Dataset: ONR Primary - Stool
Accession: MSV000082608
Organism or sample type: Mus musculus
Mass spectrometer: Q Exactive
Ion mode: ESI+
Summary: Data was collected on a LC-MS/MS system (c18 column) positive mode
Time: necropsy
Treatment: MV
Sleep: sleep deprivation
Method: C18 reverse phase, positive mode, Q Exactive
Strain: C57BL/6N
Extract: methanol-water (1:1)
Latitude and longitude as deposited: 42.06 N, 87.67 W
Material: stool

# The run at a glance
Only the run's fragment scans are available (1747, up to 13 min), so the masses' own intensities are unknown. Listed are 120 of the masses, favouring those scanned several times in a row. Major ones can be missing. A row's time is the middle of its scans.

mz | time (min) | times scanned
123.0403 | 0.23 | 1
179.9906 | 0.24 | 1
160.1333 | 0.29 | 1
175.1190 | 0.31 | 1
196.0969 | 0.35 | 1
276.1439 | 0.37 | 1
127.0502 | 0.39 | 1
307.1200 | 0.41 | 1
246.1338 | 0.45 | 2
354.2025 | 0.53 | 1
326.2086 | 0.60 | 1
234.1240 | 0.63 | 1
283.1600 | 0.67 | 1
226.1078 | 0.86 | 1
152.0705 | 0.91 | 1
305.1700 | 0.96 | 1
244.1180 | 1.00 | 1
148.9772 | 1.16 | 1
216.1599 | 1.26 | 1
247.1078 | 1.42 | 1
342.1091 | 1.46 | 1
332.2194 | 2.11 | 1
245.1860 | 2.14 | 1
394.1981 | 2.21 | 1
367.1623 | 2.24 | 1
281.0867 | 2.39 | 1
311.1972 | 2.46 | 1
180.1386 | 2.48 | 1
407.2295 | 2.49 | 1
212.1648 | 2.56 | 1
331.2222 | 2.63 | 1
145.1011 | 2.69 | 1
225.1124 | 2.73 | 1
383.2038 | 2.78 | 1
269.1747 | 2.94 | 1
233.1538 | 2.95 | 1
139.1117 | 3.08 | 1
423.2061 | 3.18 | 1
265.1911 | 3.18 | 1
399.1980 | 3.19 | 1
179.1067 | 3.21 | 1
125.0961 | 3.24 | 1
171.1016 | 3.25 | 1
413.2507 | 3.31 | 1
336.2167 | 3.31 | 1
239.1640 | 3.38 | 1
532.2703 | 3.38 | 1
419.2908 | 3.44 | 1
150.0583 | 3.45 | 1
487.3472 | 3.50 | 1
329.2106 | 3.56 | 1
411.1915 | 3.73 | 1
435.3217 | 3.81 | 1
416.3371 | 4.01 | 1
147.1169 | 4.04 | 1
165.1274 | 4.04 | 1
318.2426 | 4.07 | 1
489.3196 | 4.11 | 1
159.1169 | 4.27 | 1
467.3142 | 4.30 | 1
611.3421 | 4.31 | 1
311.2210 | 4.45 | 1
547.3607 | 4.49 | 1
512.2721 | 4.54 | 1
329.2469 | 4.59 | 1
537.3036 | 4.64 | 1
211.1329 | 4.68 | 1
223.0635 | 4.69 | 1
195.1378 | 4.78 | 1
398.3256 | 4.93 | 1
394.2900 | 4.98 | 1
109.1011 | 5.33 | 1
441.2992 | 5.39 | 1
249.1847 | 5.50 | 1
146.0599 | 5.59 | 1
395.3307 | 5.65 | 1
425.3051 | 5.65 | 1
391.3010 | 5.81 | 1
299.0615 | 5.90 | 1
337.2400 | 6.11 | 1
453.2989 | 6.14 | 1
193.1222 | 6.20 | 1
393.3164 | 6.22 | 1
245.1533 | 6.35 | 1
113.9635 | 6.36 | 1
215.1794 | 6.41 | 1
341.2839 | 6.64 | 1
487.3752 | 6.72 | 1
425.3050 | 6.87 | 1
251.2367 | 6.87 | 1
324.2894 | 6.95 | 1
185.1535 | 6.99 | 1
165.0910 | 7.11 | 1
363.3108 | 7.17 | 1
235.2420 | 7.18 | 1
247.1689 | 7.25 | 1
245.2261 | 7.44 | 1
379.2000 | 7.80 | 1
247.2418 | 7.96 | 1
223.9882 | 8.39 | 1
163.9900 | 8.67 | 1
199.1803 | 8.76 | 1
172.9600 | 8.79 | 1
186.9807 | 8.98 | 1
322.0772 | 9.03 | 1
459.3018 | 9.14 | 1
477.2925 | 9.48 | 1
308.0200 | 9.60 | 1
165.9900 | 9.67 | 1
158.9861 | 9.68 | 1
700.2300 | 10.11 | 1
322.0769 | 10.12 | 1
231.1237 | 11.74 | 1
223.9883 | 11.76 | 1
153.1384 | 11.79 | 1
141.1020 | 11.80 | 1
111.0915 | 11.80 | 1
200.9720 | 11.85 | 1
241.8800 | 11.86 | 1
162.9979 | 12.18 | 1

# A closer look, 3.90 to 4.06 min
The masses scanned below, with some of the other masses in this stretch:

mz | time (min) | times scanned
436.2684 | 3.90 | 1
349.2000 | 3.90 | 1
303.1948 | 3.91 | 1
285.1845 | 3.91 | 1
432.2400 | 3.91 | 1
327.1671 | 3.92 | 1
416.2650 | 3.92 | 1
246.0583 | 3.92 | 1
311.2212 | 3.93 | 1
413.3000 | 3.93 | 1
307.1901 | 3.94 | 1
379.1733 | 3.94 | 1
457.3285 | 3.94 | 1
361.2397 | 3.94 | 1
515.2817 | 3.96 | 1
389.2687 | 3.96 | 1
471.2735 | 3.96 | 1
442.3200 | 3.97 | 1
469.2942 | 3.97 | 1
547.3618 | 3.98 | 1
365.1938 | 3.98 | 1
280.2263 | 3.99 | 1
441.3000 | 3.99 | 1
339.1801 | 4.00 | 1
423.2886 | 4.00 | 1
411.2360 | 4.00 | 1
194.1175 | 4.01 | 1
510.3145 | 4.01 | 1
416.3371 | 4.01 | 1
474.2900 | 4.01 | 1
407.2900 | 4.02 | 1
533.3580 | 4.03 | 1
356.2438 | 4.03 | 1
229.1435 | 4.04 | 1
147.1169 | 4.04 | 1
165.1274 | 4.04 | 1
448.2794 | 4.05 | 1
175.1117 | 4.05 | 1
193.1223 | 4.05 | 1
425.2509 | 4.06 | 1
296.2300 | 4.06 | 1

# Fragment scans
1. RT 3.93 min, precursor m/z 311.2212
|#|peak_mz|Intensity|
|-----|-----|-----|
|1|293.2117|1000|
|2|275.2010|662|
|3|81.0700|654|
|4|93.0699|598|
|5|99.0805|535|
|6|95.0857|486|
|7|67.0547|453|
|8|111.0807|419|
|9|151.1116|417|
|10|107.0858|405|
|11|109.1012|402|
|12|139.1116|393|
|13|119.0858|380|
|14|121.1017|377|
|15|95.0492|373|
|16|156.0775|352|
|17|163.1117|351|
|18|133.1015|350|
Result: Composition C18H31O4+; not identified further. Confidence 1.00.

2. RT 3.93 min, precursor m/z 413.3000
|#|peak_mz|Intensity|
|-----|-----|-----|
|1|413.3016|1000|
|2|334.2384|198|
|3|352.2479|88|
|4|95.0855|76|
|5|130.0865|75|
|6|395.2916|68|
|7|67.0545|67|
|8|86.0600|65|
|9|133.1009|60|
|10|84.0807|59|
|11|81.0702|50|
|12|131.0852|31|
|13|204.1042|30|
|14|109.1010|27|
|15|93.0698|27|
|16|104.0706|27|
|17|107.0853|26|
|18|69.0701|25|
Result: Best ion formula, uncertain: C22H41N2O5+. A better scan would help confirm this. Confidence 0.79.

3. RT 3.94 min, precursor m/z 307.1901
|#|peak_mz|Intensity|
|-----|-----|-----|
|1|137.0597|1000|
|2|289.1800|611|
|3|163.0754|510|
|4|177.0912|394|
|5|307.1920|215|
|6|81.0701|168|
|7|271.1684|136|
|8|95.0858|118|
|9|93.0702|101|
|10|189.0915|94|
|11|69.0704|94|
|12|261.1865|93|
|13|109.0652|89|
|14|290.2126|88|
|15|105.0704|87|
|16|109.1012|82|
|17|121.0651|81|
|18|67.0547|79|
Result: Composition C18H27O4+; not identified further. Confidence 0.99.

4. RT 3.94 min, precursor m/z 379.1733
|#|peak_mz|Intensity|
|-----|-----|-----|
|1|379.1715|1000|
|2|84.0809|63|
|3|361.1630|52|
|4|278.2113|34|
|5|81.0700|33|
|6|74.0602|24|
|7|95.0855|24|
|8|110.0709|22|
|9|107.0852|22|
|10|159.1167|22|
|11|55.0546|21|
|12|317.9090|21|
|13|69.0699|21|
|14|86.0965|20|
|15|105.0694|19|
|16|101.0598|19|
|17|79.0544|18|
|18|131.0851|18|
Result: Losses from the precursor: H2O to 361.1630. Low-mass fragments fit 110.0709 C5H8N3+, 95.0855 C7H11+, 84.0809 C5H10N+, 81.0700 C6H9+, 74.0602 C3H8NO+. Possible markers: 110.0709 (histidine immonium), 84.0809 (lysine or pipecolate immonium).

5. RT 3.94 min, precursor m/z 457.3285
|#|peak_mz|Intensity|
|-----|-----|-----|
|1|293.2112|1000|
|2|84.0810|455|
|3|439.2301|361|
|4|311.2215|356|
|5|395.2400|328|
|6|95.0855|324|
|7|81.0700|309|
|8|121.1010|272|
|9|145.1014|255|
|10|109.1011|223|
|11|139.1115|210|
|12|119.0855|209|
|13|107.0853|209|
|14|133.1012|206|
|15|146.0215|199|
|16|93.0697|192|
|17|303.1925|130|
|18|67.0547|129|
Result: Low-mass fragments fit 145.1014 C11H13+, 121.1010 C9H13+, 95.0855 C7H11+, 84.0810 C5H10N+, 81.0700 C6H9+. Possible markers: 84.0810 (lysine or pipecolate immonium).

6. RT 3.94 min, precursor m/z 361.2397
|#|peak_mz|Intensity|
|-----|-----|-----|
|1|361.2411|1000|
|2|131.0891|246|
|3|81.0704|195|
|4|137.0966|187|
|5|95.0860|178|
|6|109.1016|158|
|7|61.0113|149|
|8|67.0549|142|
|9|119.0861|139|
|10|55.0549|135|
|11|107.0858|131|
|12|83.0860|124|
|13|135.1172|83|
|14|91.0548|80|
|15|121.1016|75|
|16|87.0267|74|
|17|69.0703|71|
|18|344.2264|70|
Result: Low-mass fragments fit 137.0966 C9H13O+, 109.1016 C8H13+, 95.0860 C7H11+, 81.0704 C6H9+, 67.0549 C5H7+.

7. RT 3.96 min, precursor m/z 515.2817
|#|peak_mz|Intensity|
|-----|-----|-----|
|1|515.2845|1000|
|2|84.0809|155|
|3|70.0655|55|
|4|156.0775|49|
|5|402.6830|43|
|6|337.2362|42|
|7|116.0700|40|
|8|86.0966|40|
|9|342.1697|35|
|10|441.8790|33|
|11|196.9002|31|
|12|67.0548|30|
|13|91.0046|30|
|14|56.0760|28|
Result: Low-mass fragments fit 116.0700 C5H10NO2+, 86.0966 C5H12N+, 84.0809 C5H10N+, 70.0655 C4H8N+, 67.0548 C5H7+. Possible markers: 86.0966 (leucine or isoleucine immonium), 84.0809 (lysine or pipecolate immonium), 70.0655 (proline immonium).

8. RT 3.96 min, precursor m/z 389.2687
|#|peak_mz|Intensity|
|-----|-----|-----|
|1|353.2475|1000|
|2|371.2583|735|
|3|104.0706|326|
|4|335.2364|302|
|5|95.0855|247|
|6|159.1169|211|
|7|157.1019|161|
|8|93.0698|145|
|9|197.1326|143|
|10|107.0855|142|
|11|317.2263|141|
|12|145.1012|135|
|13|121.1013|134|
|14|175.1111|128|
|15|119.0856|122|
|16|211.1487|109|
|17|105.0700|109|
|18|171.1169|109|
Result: Losses from the precursor: H2O to 371.2583, 2 H2O to 353.2475, 3 H2O to 335.2364. Likely formula C24H40O6 ([M+H-2H2O]+, ion C24H37O4+). Confidence 0.82. Likely class: Steroids and steroid derivatives.
Candidates, with the chance of each:
  3beta,7alpha,12alpha-Trihydroxychol-5-en-24-oic Acid, CC(CCC(=O)O)C1CCC2C3C(O)C=C4CC(O)CCC4(C)C3CC(O)C12C as [M+H-H2O]+ 0.11
  CC(CCC(=O)O)C1CCC2C3C(O)C(O)C4CC(O)CCC4(C)C3CC(O)C12C as [M+H-2H2O]+ 0.05
  CC(CCC(=O)O)C1CCC2C3C(=O)C(O)C4CC(O)CCC4(C)C3CCC12C as [M+H-H2O]+ 0.04
  something else 0.80

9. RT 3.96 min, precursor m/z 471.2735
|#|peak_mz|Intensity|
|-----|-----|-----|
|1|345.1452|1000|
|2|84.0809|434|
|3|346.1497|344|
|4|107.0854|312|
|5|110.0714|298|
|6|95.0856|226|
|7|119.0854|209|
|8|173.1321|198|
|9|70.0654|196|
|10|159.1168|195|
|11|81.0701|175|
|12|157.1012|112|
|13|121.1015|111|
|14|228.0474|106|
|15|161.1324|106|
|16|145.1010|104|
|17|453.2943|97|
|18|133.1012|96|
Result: Low-mass fragments fit 119.0854 C9H11+, 110.0714 C5H8N3+, 107.0854 C8H11+, 95.0856 C7H11+, 84.0809 C5H10N+. Possible markers: 110.0714 (histidine immonium), 84.0809 (lysine or pipecolate immonium).

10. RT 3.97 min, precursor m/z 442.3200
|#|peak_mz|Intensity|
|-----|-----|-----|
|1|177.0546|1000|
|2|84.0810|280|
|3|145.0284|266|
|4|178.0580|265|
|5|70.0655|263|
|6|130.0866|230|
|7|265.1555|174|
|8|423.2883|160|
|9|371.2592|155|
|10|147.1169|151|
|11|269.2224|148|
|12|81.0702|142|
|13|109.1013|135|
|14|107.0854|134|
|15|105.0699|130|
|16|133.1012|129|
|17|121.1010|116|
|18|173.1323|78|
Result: Low-mass fragments fit 147.1169 C11H15+, 130.0866 C6H12NO2+, 84.0810 C5H10N+, 81.0702 C6H9+, 70.0655 C4H8N+. Possible markers: 84.0810 (lysine or pipecolate immonium), 70.0655 (proline immonium).

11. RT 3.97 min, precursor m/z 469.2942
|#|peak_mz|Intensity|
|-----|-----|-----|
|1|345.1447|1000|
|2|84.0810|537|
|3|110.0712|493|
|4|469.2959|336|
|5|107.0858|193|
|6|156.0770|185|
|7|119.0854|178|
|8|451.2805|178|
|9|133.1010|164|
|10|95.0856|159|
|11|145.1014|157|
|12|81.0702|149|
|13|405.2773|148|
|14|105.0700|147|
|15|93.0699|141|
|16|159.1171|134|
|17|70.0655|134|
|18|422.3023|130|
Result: Losses from the precursor: CH2O2 + H2O to 405.2773. Low-mass fragments fit 133.1010 C10H13+, 119.0854 C9H11+, 110.0712 C5H8N3+, 107.0858 C8H11+, 84.0810 C5H10N+. Possible markers: 110.0712 (histidine immonium), 84.0810 (lysine or pipecolate immonium).

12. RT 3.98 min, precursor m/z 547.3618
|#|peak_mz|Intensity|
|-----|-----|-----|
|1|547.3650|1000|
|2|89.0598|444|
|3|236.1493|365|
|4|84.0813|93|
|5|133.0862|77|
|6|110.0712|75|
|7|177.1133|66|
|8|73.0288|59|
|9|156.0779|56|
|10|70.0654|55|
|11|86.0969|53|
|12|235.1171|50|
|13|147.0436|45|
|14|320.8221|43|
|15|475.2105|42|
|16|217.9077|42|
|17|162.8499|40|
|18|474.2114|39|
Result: Low-mass fragments fit 133.0862 C6H13O3+, 110.0712 C5H8N3+, 89.0598 C4H9O2+, 84.0813 C5H10N+, 73.0288 C3H5O2+. Possible markers: 133.0862 (polyethylene glycol unit), 110.0712 (histidine immonium), 89.0598 (polyethylene glycol unit).

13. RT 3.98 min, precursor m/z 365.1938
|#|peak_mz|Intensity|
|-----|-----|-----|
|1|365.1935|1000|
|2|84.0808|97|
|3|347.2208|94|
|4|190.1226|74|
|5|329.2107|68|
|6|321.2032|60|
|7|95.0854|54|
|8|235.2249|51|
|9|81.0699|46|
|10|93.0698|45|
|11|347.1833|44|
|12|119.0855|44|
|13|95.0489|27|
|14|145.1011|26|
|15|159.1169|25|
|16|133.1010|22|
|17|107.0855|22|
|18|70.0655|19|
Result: Losses from the precursor: H2O to 347.1833, CO2 to 321.2032. Low-mass fragments fit 119.0855 C9H11+, 95.0854 C7H11+, 93.0698 C7H9+, 84.0808 C5H10N+, 81.0699 C6H9+. Possible markers: 84.0808 (lysine or pipecolate immonium).

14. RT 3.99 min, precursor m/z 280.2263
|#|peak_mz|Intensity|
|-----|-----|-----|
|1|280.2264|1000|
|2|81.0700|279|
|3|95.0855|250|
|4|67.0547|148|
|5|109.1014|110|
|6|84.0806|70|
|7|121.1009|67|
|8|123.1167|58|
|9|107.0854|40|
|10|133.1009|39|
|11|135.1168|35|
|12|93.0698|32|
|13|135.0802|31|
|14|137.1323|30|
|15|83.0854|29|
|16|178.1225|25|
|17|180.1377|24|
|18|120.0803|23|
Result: Peaks explained: 95.0855 C7H11+, 81.0700 C6H9+. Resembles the [M+H-H2O]+ spectrum of FA 18:2;O (m/z 279.2319); the precursor differs by +N -CH. That gives C17H30NO2+. The link is tentative.

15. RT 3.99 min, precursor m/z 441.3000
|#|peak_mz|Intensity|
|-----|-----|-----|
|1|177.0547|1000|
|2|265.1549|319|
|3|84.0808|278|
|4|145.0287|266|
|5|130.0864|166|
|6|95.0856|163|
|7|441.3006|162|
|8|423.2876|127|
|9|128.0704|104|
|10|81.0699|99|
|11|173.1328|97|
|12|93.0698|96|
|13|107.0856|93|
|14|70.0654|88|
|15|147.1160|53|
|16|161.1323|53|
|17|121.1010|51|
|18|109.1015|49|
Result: Low-mass fragments fit 173.1328 C13H17+, 130.0864 C6H12NO2+, 95.0856 C7H11+, 84.0808 C5H10N+, 81.0699 C6H9+. Possible markers: 84.0808 (lysine or pipecolate immonium).

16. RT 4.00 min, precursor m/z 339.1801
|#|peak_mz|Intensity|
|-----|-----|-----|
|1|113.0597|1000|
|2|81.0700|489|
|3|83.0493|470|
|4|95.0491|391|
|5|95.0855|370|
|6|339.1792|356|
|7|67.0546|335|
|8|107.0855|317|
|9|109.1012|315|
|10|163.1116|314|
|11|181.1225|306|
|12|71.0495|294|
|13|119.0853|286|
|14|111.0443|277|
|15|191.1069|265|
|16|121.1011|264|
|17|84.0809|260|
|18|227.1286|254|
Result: Assigned ions: 113.0597 C6H9O2+, 83.0493 C5H7O+, 81.0700 C6H9+. Formula only (level 4): ion C18H27O6+; adduct uncertain.

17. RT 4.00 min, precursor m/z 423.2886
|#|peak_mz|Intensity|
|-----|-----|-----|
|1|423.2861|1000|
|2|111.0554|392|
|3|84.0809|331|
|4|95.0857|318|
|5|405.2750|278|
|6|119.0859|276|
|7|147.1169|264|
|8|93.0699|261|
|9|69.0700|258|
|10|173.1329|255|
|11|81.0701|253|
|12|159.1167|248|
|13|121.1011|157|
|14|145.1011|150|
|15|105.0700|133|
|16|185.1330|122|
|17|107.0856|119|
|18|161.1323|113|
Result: Low-mass fragments fit 147.1169 C11H15+, 119.0859 C9H11+, 111.0554 C5H7N2O+, 95.0857 C7H11+, 84.0809 C5H10N+. Possible markers: 84.0809 (lysine or pipecolate immonium). Tentative formulas, best first: C20H43N2O5S+, score 0.37.

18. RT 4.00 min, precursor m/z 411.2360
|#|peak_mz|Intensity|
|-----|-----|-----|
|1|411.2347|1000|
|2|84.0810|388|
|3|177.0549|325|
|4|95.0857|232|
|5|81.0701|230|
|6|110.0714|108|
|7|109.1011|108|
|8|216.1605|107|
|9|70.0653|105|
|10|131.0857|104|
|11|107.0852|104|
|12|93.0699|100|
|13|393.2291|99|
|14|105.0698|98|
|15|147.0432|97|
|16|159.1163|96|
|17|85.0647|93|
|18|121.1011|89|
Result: Low-mass fragments fit 110.0714 C5H8N3+, 109.1011 C8H13+, 95.0857 C7H11+, 84.0810 C5H10N+, 81.0701 C6H9+. Possible markers: 110.0714 (histidine immonium), 84.0810 (lysine or pipecolate immonium).

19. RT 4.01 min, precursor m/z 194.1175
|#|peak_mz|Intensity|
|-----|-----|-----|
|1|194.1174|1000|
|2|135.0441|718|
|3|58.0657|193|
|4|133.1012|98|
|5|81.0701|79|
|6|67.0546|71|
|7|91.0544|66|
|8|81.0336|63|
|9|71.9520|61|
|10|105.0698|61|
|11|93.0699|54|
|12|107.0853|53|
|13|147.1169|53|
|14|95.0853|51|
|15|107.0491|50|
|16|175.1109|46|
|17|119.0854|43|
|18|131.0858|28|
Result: Fragments: 135.0441 C8H7O2+, 133.1012 C10H13+, 58.0657 C3H8N+. Composition C11H16NO2+; not identified further. Confidence 1.00.

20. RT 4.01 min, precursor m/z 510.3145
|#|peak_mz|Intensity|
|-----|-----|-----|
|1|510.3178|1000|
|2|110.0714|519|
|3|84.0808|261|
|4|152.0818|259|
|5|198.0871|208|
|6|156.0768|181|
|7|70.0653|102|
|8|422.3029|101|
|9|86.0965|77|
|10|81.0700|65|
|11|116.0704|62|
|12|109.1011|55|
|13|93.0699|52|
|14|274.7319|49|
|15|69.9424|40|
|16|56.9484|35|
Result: Low-mass fragments fit 156.0768 C6H10N3O2+, 152.0818 C7H10N3O+, 110.0714 C5H8N3+, 84.0808 C5H10N+, 70.0653 C4H8N+. Possible markers: 110.0714 (histidine immonium), 84.0808 (lysine or pipecolate immonium), 70.0653 (proline immonium).

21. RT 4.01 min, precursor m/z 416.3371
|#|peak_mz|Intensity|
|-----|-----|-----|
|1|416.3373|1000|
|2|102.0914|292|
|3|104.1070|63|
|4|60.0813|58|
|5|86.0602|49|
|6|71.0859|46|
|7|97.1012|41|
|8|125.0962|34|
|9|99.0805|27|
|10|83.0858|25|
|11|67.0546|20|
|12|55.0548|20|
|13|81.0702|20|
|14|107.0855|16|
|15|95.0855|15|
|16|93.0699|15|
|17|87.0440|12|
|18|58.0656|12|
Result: Best ion formula, uncertain: C23H46NO5+. Confidence 0.85.

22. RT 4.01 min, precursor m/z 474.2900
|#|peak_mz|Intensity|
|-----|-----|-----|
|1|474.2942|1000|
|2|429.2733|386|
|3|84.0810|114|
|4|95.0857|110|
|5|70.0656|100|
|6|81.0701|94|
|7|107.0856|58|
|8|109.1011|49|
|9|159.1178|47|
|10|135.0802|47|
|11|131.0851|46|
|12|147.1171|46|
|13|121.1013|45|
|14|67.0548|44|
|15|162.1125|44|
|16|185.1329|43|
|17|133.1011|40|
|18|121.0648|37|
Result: Low-mass fragments fit 107.0856 C8H11+, 95.0857 C7H11+, 84.0810 C5H10N+, 81.0701 C6H9+, 70.0656 C4H8N+. Possible markers: 84.0810 (lysine or pipecolate immonium), 70.0656 (proline immonium).

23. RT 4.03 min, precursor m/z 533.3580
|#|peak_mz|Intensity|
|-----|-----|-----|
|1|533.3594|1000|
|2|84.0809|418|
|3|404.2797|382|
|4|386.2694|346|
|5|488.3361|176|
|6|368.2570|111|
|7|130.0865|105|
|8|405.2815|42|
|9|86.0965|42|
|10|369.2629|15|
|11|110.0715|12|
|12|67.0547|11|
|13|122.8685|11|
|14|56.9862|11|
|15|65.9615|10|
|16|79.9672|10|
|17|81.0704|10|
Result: Losses from the precursor: CH3NO to 488.3361. Best ion formula, uncertain: C30H49N2O6+. Confidence 0.72.

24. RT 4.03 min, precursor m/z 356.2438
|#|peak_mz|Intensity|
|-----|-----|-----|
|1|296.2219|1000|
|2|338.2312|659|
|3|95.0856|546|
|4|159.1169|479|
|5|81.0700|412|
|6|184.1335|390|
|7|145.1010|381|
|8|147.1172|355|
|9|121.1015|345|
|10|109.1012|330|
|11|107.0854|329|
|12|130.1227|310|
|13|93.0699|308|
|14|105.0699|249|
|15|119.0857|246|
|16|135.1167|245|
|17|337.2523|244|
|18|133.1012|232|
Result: Composition C19H34NO5+; not identified further. Confidence 0.92.

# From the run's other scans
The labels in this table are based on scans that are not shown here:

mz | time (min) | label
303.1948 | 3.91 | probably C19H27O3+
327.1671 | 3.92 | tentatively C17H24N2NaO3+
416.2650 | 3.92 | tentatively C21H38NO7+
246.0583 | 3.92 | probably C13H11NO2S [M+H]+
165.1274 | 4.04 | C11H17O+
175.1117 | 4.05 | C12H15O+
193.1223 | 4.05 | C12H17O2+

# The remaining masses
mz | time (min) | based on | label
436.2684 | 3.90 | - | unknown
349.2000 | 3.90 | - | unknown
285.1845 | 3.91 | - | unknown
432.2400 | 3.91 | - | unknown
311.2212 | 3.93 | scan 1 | C18H31O4+
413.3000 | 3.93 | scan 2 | tentatively C22H41N2O5+
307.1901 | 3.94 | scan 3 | C18H27O4+
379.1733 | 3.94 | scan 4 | unknown
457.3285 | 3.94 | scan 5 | unknown
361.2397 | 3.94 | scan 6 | unknown
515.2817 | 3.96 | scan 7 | unknown
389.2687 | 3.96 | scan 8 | probably C24H40O6 [M+H-2H2O]+
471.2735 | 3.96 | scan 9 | unknown
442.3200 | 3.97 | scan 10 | unknown
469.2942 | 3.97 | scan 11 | unknown
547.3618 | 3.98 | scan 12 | unknown
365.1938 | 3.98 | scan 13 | unknown
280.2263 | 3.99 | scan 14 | C17H30NO2+
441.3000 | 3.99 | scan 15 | unknown
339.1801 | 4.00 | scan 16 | C18H27O6+
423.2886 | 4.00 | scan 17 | unknown
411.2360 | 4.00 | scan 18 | unknown
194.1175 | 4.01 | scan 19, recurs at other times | C11H16NO2+ (perhaps background, or a peak's tail)
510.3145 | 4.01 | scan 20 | unknown
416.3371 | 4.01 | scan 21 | tentatively C23H46NO5+
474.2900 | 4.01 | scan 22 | unknown
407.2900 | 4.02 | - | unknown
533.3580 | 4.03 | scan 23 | tentatively C30H49N2O6+
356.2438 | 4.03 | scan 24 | C19H34NO5+
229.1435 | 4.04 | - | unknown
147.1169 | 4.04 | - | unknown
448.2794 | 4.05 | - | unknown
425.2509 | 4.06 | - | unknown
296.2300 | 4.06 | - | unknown